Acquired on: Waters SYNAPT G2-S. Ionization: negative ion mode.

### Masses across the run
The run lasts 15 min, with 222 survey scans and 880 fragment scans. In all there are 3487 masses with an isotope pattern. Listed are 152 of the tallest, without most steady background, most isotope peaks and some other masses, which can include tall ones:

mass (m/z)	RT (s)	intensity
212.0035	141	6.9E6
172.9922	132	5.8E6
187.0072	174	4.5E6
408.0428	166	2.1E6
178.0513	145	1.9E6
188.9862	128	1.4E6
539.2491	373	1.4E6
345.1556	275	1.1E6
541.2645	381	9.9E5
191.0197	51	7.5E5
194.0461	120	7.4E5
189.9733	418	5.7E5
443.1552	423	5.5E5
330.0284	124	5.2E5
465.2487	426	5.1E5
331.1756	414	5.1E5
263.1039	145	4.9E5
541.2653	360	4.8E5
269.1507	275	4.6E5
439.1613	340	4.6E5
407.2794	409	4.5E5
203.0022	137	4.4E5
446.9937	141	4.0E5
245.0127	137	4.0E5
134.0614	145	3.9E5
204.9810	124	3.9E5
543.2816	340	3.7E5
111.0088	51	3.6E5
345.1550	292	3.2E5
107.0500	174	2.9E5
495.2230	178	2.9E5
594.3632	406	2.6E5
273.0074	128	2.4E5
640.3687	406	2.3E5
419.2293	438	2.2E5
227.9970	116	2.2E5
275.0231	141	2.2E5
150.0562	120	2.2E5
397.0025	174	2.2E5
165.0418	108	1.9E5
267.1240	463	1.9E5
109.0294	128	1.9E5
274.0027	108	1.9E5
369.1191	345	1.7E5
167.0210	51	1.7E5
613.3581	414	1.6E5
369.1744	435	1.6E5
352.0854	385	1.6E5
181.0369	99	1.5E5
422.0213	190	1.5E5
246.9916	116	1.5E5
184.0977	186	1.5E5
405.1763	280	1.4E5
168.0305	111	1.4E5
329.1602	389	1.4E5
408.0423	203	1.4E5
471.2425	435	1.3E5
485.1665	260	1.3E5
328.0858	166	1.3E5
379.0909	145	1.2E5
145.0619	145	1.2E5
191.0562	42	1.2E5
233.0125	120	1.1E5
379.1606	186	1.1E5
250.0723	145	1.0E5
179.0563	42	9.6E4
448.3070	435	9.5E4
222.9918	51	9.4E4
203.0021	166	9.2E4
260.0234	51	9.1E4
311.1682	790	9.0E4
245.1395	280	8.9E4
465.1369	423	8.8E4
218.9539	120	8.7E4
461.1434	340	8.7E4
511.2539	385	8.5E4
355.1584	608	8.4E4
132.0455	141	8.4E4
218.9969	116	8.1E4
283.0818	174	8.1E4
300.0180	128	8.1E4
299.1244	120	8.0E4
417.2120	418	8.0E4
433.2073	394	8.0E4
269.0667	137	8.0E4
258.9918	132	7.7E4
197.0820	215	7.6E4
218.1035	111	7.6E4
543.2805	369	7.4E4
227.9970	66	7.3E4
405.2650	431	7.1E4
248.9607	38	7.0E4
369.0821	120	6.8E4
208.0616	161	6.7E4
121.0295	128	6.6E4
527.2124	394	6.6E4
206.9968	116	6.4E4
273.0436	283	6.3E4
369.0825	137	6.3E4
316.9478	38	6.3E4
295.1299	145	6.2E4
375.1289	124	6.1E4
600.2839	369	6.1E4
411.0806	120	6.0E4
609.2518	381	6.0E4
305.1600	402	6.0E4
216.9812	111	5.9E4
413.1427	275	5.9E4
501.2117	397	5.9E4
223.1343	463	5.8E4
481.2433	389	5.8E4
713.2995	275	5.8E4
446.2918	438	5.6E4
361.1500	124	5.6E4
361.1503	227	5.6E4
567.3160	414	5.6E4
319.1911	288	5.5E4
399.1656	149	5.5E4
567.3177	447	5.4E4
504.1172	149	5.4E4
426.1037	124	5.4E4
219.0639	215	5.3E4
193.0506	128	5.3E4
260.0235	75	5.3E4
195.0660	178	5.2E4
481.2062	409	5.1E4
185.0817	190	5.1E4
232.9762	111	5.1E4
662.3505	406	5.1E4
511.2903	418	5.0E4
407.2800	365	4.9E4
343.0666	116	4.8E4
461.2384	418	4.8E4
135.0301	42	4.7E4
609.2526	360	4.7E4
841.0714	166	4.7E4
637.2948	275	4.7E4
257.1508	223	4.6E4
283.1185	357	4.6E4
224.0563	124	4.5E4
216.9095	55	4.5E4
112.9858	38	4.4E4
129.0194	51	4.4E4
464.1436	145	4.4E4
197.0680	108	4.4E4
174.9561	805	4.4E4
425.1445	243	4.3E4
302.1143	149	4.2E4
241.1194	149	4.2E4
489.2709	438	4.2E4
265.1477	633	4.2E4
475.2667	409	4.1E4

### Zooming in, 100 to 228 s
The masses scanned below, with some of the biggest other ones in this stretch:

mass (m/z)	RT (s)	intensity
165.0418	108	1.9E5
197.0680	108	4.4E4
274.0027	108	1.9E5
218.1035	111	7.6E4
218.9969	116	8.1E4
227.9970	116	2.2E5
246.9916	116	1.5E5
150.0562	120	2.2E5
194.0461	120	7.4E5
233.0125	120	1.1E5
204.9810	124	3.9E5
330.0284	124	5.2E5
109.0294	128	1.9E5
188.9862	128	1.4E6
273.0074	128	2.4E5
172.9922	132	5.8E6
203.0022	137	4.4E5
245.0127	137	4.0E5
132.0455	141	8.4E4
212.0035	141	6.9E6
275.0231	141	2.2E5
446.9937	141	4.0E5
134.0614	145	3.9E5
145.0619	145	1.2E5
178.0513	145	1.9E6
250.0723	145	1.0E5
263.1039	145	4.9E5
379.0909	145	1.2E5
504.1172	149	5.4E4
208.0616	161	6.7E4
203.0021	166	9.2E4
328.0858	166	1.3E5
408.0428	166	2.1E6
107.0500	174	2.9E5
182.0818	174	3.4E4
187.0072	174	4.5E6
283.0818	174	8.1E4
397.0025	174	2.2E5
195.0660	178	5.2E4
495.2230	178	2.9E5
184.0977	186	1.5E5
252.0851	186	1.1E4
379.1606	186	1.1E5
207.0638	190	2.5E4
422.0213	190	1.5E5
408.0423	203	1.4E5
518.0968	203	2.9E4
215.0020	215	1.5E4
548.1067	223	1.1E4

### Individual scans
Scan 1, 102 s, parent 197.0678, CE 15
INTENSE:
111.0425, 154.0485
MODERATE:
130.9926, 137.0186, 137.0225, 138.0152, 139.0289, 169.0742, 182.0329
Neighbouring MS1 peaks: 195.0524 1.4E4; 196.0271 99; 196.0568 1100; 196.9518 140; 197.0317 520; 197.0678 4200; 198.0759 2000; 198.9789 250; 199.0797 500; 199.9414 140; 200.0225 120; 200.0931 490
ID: Ion C7H9N4O3-, likely [M-H]- of C7H10N4O3; structure open. Estimated probability 0.94.
Fragment ions:
169.0742 C6H9N4O2- (loss of CO)
Possible structures for C7H10N4O3 [M-H]- (probability):
5% CN(C=O)c1c(N)[nH]c(=O)n(C)c1=O
5% CNc1[nH]c(=O)[nH]c(=O)c1N(C)C=O
4% 6-Amino-5-(N-methylformylamino)-1-methyluracil, CN(C=O)c1c(N)n(C)c(=O)[nH]c1=O
3% 6-Amino-5-formamido-1,3-dimethyluracil, Cn1c(N)c(NC=O)c(=O)n(C)c1=O
83% none of these

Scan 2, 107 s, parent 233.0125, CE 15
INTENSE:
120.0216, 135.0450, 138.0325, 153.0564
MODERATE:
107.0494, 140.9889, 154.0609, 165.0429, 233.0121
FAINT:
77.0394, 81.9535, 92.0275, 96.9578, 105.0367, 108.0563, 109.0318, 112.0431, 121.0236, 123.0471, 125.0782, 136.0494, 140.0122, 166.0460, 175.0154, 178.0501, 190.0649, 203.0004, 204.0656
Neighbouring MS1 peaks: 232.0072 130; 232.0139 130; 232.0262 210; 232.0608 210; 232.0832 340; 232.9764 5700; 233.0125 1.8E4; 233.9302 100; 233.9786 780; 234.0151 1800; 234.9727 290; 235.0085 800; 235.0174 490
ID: Ion C8H9O6S-, likely [M-H]- of C8H10O6S; structure open. Estimated probability 0.95.
Fragment ions:
233.0121 C8H9O6S- precursor
153.0564 C8H9O3- (loss of SO3)
135.0450 C8H7O2- (loss of H2O4S)
107.0494 C7H7O-
Possible structures for C8H10O6S [M-H]- (probability):
47% vanillyl alcohol 4-sulfate, COc1cc(CO)ccc1OS(=O)(=O)O
53% none of these

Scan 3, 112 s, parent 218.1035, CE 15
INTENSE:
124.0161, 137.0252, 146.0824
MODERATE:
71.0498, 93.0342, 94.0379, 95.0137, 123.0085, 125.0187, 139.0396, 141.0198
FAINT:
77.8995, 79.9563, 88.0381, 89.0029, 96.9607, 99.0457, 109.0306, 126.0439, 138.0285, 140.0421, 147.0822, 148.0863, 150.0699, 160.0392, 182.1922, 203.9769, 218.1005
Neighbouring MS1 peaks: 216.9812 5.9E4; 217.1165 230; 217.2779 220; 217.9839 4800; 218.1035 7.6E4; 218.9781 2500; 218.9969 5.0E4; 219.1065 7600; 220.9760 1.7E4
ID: [M-H]- of C9H17NO5, probably pantothenic acid, CC(C)(CO)C(O)C(=O)NCCC(=O)O. Estimated probability 0.71.
Fragment ions:
146.0824 C6H12NO3- (*NC(=O)C(O)C(C)(C)CO)
141.0198 C6H5O4-
139.0396 C7H7O3-
137.0252 C7H5O3-
99.0457 C5H7O2-
95.0137 C5H3O2-
93.0342 C6H5O-
71.0498 C4H7O- (*C(C)(C)CO)
Possible structures for C9H17NO5 [M-H]- (probability):
71% pantothenic acid, CC(C)(CO)C(O)C(=O)NCCC(=O)O
29% none of these

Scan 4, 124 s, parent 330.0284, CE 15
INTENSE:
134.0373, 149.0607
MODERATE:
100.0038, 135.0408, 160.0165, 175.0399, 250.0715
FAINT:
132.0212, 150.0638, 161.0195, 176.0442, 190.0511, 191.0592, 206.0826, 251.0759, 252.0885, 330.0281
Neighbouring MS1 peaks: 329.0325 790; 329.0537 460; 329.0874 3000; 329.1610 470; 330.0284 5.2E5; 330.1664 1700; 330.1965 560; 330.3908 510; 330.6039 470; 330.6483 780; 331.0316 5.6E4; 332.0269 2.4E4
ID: Ion C12H12NO8S-, likely [M-H]- of C12H13NO8S; structure open. Estimated probability 0.99.
Fragment ions:
330.0281 C12H12NO8S- precursor
250.0715 C12H12NO5- (loss of SO3)
190.0511 C10H8NO3-
175.0399 C10H7O3-
149.0607 C9H9O2-
100.0038 C3H2NO3-

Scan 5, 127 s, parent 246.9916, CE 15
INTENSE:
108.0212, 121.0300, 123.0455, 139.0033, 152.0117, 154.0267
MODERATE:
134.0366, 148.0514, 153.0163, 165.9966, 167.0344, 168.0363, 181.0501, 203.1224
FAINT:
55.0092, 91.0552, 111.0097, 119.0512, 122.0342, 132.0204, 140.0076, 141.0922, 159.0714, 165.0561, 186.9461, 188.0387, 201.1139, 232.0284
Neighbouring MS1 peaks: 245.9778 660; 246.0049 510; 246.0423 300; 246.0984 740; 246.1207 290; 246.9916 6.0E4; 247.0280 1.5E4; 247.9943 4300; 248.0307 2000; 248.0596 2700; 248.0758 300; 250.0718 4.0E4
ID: Ion C8H7O7S-, likely [M-H]- of C8H8O7S; structure open. Estimated probability 0.94.
Fragment ions:
167.0344 C8H7O4- (loss of SO3)
123.0455 C7H7O2-
121.0300 C7H5O2-
111.0097 C5H3O3-
Possible structures for C8H8O7S [M-H]- (probability):
17% vanillic acid sulfateacid lactone, COc1cc(C(=O)O)ccc1OS(=O)(=O)O
5% 4-methoxy-3-(sulfooxy)benzoic acid, COc1ccc(C(=O)O)cc1OS(=O)(=O)O
78% none of these

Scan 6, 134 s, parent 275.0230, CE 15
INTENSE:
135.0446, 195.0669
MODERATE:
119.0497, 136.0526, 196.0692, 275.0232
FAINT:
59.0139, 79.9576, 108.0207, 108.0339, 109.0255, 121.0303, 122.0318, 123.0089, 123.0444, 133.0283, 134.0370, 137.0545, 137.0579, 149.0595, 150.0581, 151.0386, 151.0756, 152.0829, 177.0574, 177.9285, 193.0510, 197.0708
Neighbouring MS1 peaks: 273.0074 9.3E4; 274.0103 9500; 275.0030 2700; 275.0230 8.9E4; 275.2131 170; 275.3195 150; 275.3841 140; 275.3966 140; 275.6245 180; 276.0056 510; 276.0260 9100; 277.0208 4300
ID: C10H12O7S, [M-H]-: Dihydro-ferulic acid sulfate or an isomer (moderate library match). COc1cc(CCC(=O)O)ccc1OS(=O)(=O)O.
Fragment ions:
275.0232 C10H11O7S- precursor
195.0669 C10H11O4- (loss of SO3)
151.0756 C9H11O2-
135.0446 C8H7O2-
123.0444 C7H7O2-
59.0139 C2H3O2-

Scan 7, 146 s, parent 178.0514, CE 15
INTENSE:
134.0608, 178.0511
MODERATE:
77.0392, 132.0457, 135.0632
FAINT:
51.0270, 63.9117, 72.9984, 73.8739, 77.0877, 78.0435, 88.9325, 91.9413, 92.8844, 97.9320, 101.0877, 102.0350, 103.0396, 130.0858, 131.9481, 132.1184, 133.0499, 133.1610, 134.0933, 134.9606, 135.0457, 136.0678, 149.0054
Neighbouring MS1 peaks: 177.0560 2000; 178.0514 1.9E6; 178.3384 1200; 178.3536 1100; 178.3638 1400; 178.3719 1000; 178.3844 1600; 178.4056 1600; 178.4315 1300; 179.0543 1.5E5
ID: Composition C9H8NO3-; not identified further. A better scan would help confirm this. Estimated probability 0.95.
Fragment ions:
178.0511 C9H8NO3- precursor
134.0608 C8H8NO- (loss of CO2)
132.0457 C8H6NO- (loss of CH2O2)
77.0392 C6H5-

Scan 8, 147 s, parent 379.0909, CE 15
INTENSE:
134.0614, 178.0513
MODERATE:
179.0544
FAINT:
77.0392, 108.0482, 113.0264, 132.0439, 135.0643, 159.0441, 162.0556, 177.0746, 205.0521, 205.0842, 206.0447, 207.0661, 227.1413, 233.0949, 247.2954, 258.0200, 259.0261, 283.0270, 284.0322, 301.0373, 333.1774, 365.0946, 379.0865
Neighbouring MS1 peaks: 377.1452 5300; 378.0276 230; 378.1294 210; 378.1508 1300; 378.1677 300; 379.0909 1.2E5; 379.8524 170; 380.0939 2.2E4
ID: Ion C18H14F3N2O4-, likely [M-H]- of C18H15F3N2O4; structure open. Estimated probability 0.97.
Fragment ions:
77.0392 C6H5-

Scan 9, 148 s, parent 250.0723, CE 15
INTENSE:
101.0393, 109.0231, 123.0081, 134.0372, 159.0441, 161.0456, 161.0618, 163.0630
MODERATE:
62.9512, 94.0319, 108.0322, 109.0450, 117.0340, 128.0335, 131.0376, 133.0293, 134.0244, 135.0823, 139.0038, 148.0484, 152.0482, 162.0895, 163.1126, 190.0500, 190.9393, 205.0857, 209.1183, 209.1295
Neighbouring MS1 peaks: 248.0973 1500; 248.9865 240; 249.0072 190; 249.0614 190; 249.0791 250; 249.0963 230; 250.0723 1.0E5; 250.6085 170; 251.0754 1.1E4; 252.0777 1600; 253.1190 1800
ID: Best ion formula, uncertain: C12H12NO5-. Estimated probability 0.60.
Fragment ions:
190.0500 C10H8NO3- (loss of C2H4O2)
161.0618 C10H9O2- (loss of C2H3NO3)
161.0456 C6H9O5- (loss of C6H3N)
159.0441 C10H7O2- (loss of C2H5NO3)
135.0823 C9H11O-
134.0244 C7H4NO2-
133.0293 C8H5O2-
117.0340 C8H5O-
101.0393 C8H5-

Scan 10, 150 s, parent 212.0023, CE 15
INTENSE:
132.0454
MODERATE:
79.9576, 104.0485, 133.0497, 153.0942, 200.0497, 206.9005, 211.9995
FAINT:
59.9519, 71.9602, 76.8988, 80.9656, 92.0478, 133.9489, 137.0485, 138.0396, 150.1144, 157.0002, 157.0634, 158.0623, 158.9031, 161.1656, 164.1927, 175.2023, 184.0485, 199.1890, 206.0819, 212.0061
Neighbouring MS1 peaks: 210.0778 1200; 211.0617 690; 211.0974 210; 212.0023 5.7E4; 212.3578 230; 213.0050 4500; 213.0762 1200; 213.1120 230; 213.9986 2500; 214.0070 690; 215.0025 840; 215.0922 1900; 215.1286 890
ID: Ion C8H6NO4S-, likely [M-H]- of C8H7NO4S; structure open. Estimated probability 0.90.
Fragment ions:
132.0454 C8H6NO- (loss of SO3)
80.9656 HO3S-
Possible structures for C8H7NO4S [M-H]- (probability):
25% Indoxyl sulfate, O=S(=O)(O)Oc1c[nH]c2ccccc12
4% 1H-indol-6-yl hydrogen sulfate, O=S(=O)(O)Oc1ccc2cc[nH]c2c1
71% none of these

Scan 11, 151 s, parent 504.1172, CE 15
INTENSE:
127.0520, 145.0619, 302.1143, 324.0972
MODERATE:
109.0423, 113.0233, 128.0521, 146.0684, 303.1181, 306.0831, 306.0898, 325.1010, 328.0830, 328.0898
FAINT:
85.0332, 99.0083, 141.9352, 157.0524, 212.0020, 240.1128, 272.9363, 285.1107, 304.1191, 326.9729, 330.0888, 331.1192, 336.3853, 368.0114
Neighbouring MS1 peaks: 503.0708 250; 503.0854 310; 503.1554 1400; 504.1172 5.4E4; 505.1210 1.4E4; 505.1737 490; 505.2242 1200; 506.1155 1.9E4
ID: Losses from the precursor: C6H8O6 to 328.0830. Formula candidates: C23H23ClN3O8- 0.08.

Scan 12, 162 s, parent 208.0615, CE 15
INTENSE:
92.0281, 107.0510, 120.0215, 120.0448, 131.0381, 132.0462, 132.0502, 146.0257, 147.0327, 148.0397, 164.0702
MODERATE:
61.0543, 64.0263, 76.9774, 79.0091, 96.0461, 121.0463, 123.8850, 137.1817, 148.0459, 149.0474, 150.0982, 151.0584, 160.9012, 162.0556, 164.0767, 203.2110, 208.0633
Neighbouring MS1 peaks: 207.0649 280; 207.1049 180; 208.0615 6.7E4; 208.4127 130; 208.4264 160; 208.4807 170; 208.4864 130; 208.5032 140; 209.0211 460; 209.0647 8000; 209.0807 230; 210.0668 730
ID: Composition C10H10NO4-; not identified further. Estimated probability 0.94.
Fragment ions:
208.0633 C10H10NO4- precursor
162.0556 C9H8NO2- (loss of CH2O2)
148.0397 C8H6NO2- (loss of C2H4O2)
132.0462 C8H6NO- (loss of C2H4O3)
120.0448 C7H6NO- (loss of C3H4O3)
107.0510 C7H7O-
96.0461 C5H6NO-

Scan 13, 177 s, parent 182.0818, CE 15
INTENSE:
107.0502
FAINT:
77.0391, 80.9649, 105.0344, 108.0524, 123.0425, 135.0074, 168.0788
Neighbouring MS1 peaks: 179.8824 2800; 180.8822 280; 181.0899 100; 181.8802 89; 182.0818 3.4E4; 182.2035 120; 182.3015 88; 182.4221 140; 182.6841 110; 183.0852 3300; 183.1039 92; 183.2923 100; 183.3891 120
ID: Ion C9H12NO3-, likely [M-H]- of C9H13NO3; structure open. A better scan would help confirm this. Estimated probability 0.79.
Fragment ions:
107.0502 C7H7O- (loss of C2H5NO2)

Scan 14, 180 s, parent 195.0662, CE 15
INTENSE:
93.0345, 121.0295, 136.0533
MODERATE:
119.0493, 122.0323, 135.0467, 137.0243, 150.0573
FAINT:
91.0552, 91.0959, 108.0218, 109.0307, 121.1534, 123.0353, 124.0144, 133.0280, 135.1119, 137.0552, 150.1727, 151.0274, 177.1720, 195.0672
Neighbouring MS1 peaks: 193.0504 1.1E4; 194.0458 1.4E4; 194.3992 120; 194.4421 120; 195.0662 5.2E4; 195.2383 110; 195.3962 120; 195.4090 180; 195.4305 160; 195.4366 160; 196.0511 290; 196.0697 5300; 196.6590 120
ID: Composition C10H11O4-; not identified further. Estimated probability 1.00.
Fragment ions:
195.0672 C10H11O4- precursor
137.0243 C7H5O3- (loss of C3H6O)
121.0295 C7H5O2- (loss of C3H6O2)
119.0493 C8H7O- (loss of C2H4O3)
93.0345 C6H5O-

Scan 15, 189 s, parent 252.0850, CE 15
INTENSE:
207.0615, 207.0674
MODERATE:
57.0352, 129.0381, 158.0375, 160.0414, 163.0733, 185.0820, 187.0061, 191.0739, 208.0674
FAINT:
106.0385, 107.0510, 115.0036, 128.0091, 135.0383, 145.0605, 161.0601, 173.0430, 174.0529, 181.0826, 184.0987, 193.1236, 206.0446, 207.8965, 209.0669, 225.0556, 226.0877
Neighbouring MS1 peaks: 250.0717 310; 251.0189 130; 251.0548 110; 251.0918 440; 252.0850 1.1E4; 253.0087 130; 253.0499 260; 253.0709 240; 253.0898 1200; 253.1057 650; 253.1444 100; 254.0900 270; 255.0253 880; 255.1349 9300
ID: Best ion formula, uncertain: C10H15NNaO5-. Another ion of the same compound would help confirm this. Much of the strong signal is not assigned to this ion.

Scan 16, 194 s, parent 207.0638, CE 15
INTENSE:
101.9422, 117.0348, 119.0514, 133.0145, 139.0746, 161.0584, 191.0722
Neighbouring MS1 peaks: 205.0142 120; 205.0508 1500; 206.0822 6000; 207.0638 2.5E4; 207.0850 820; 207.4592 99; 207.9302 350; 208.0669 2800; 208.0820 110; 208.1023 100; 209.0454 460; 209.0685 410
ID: Composition C9H12NaO4-; not identified further. Another ion of the same compound would help confirm this. Estimated probability 0.98.
Fragment ions:
161.0584 C8H10NaO2- (loss of CH2O2)
119.0514 C8H7O-
117.0348 C8H5O-

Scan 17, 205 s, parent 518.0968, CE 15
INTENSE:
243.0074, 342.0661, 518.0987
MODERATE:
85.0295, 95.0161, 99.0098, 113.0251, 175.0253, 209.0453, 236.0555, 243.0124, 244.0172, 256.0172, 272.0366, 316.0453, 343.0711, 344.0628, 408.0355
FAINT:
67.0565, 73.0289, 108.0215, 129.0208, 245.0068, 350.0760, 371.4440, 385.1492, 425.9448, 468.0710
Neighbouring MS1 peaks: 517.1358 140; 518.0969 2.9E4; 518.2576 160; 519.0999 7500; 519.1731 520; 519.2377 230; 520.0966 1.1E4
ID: Losses from the precursor: C6H8O6 to 342.0661. Formula candidates: C20H24NO13S- 0.78. If right, neutral C20H25NO13S, [M-H]-. Assuming C20H24NO13S-: fragment formulas: 316.0453 C15H10NO7-, 243.0124 C13H7O3S-, 209.0453 C10H9O5-, 175.0253 C6H7O6-, 129.0208 C5H5O4-, 113.0251 C5H5O3-, 99.0098 C4H3O3-, 95.0161 C2H7O2S-, 85.0295 C4H5O2-, 73.0289 C3H5O2-, 67.0565 C5H7-.

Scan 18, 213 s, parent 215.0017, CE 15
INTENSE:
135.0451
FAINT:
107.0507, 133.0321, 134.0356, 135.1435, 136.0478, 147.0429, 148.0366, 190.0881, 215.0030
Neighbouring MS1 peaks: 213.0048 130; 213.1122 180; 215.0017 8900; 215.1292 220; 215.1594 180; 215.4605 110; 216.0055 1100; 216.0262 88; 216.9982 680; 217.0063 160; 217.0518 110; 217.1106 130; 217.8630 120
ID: Ion C8H7O5S-, likely [M-H]- of C8H8O5S; structure open. Estimated probability 1.00.
Fragment ions:
215.0030 C8H7O5S- precursor
135.0451 C8H7O2- (loss of SO3)
Possible structures for C8H8O5S [M-H]- (probability):
21% (5-ethenyl-2-hydroxyphenyl)oxidanesulfonic acid, C=Cc1ccc(O)c(OS(=O)(=O)O)c1
5% (4-ethenyl-2-hydroxyphenyl) hydrogen sulfate, C=Cc1ccc(OS(=O)(=O)O)c(O)c1 (in silico)
74% none of these

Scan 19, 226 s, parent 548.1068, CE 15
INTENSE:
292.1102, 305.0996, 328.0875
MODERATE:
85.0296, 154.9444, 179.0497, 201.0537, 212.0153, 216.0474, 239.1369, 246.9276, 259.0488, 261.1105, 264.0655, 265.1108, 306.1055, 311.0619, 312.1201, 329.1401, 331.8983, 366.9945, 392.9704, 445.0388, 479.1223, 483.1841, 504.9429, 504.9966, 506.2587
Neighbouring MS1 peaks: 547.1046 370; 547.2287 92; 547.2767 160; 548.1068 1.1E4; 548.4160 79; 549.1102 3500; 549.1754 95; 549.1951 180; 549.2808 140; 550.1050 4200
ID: No confident match or formula.

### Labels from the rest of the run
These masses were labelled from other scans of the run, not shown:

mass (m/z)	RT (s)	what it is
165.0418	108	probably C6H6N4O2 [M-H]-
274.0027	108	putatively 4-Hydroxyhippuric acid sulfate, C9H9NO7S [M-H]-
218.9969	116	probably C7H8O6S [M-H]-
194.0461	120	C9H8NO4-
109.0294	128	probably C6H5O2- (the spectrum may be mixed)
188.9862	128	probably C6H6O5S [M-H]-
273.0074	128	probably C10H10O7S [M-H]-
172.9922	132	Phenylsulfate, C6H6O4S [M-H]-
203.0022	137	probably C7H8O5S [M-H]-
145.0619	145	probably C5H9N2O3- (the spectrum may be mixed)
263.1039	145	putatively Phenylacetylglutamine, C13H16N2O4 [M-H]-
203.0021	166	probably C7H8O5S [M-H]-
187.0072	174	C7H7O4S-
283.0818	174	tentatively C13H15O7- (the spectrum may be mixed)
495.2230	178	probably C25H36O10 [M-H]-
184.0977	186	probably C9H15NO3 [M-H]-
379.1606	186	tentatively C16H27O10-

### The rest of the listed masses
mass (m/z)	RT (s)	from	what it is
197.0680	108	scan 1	probably C7H10N4O3 [M-H]-
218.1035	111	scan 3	likely pantothenic acid, C9H17NO5 [M-H]-
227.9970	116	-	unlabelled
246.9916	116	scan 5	probably C8H8O7S [M-H]-
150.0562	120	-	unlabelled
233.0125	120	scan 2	probably C8H10O6S [M-H]-
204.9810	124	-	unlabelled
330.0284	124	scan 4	probably C12H13NO8S [M-H]-
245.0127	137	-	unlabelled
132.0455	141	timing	probably an in-source fragment of the molecule that gives 212.0035 (C8H7NO4S)
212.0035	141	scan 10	probably C8H7NO4S [M-H]-
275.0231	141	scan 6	tentatively Dihydro-ferulic acid sulfate or an isomer, C10H12O7S [M-H]-
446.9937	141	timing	probably [2M+Na-2H]- of the molecule that gives 212.0035 (C8H7NO4S)
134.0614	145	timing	probably an in-source fragment of the molecule that gives 178.0513 (C9H8NO3-)
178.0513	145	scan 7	probably C9H8NO3-
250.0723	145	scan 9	tentatively C12H12NO5-
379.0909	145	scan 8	probably C18H15F3N2O4 [M-H]-
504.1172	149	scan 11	unlabelled
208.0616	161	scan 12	C10H10NO4-
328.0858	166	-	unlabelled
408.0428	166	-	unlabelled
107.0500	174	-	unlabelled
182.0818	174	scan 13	probably C9H13NO3 [M-H]-
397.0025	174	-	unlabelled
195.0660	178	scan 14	C10H11O4-
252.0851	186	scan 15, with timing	probably [M-H+HCOONa]- of the molecule that gives 184.0977 (C9H15NO3)
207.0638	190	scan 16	probably C9H12NaO4-
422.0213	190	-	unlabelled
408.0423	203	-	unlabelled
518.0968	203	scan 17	unlabelled
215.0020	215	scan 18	probably C8H8O5S [M-H]-
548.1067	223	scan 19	unlabelled

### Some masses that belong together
- At 141 s, 3 masses probably come from one molecule, C8H7NO4S: 212.0035 [M-H]-, 446.9937 [2M+Na-2H]- and 132.0455 fragment.
- At 186 s, 2 masses probably come from one molecule, C9H15NO3: 184.0977 [M-H]- and 252.0851 [M-H+HCOONa]-.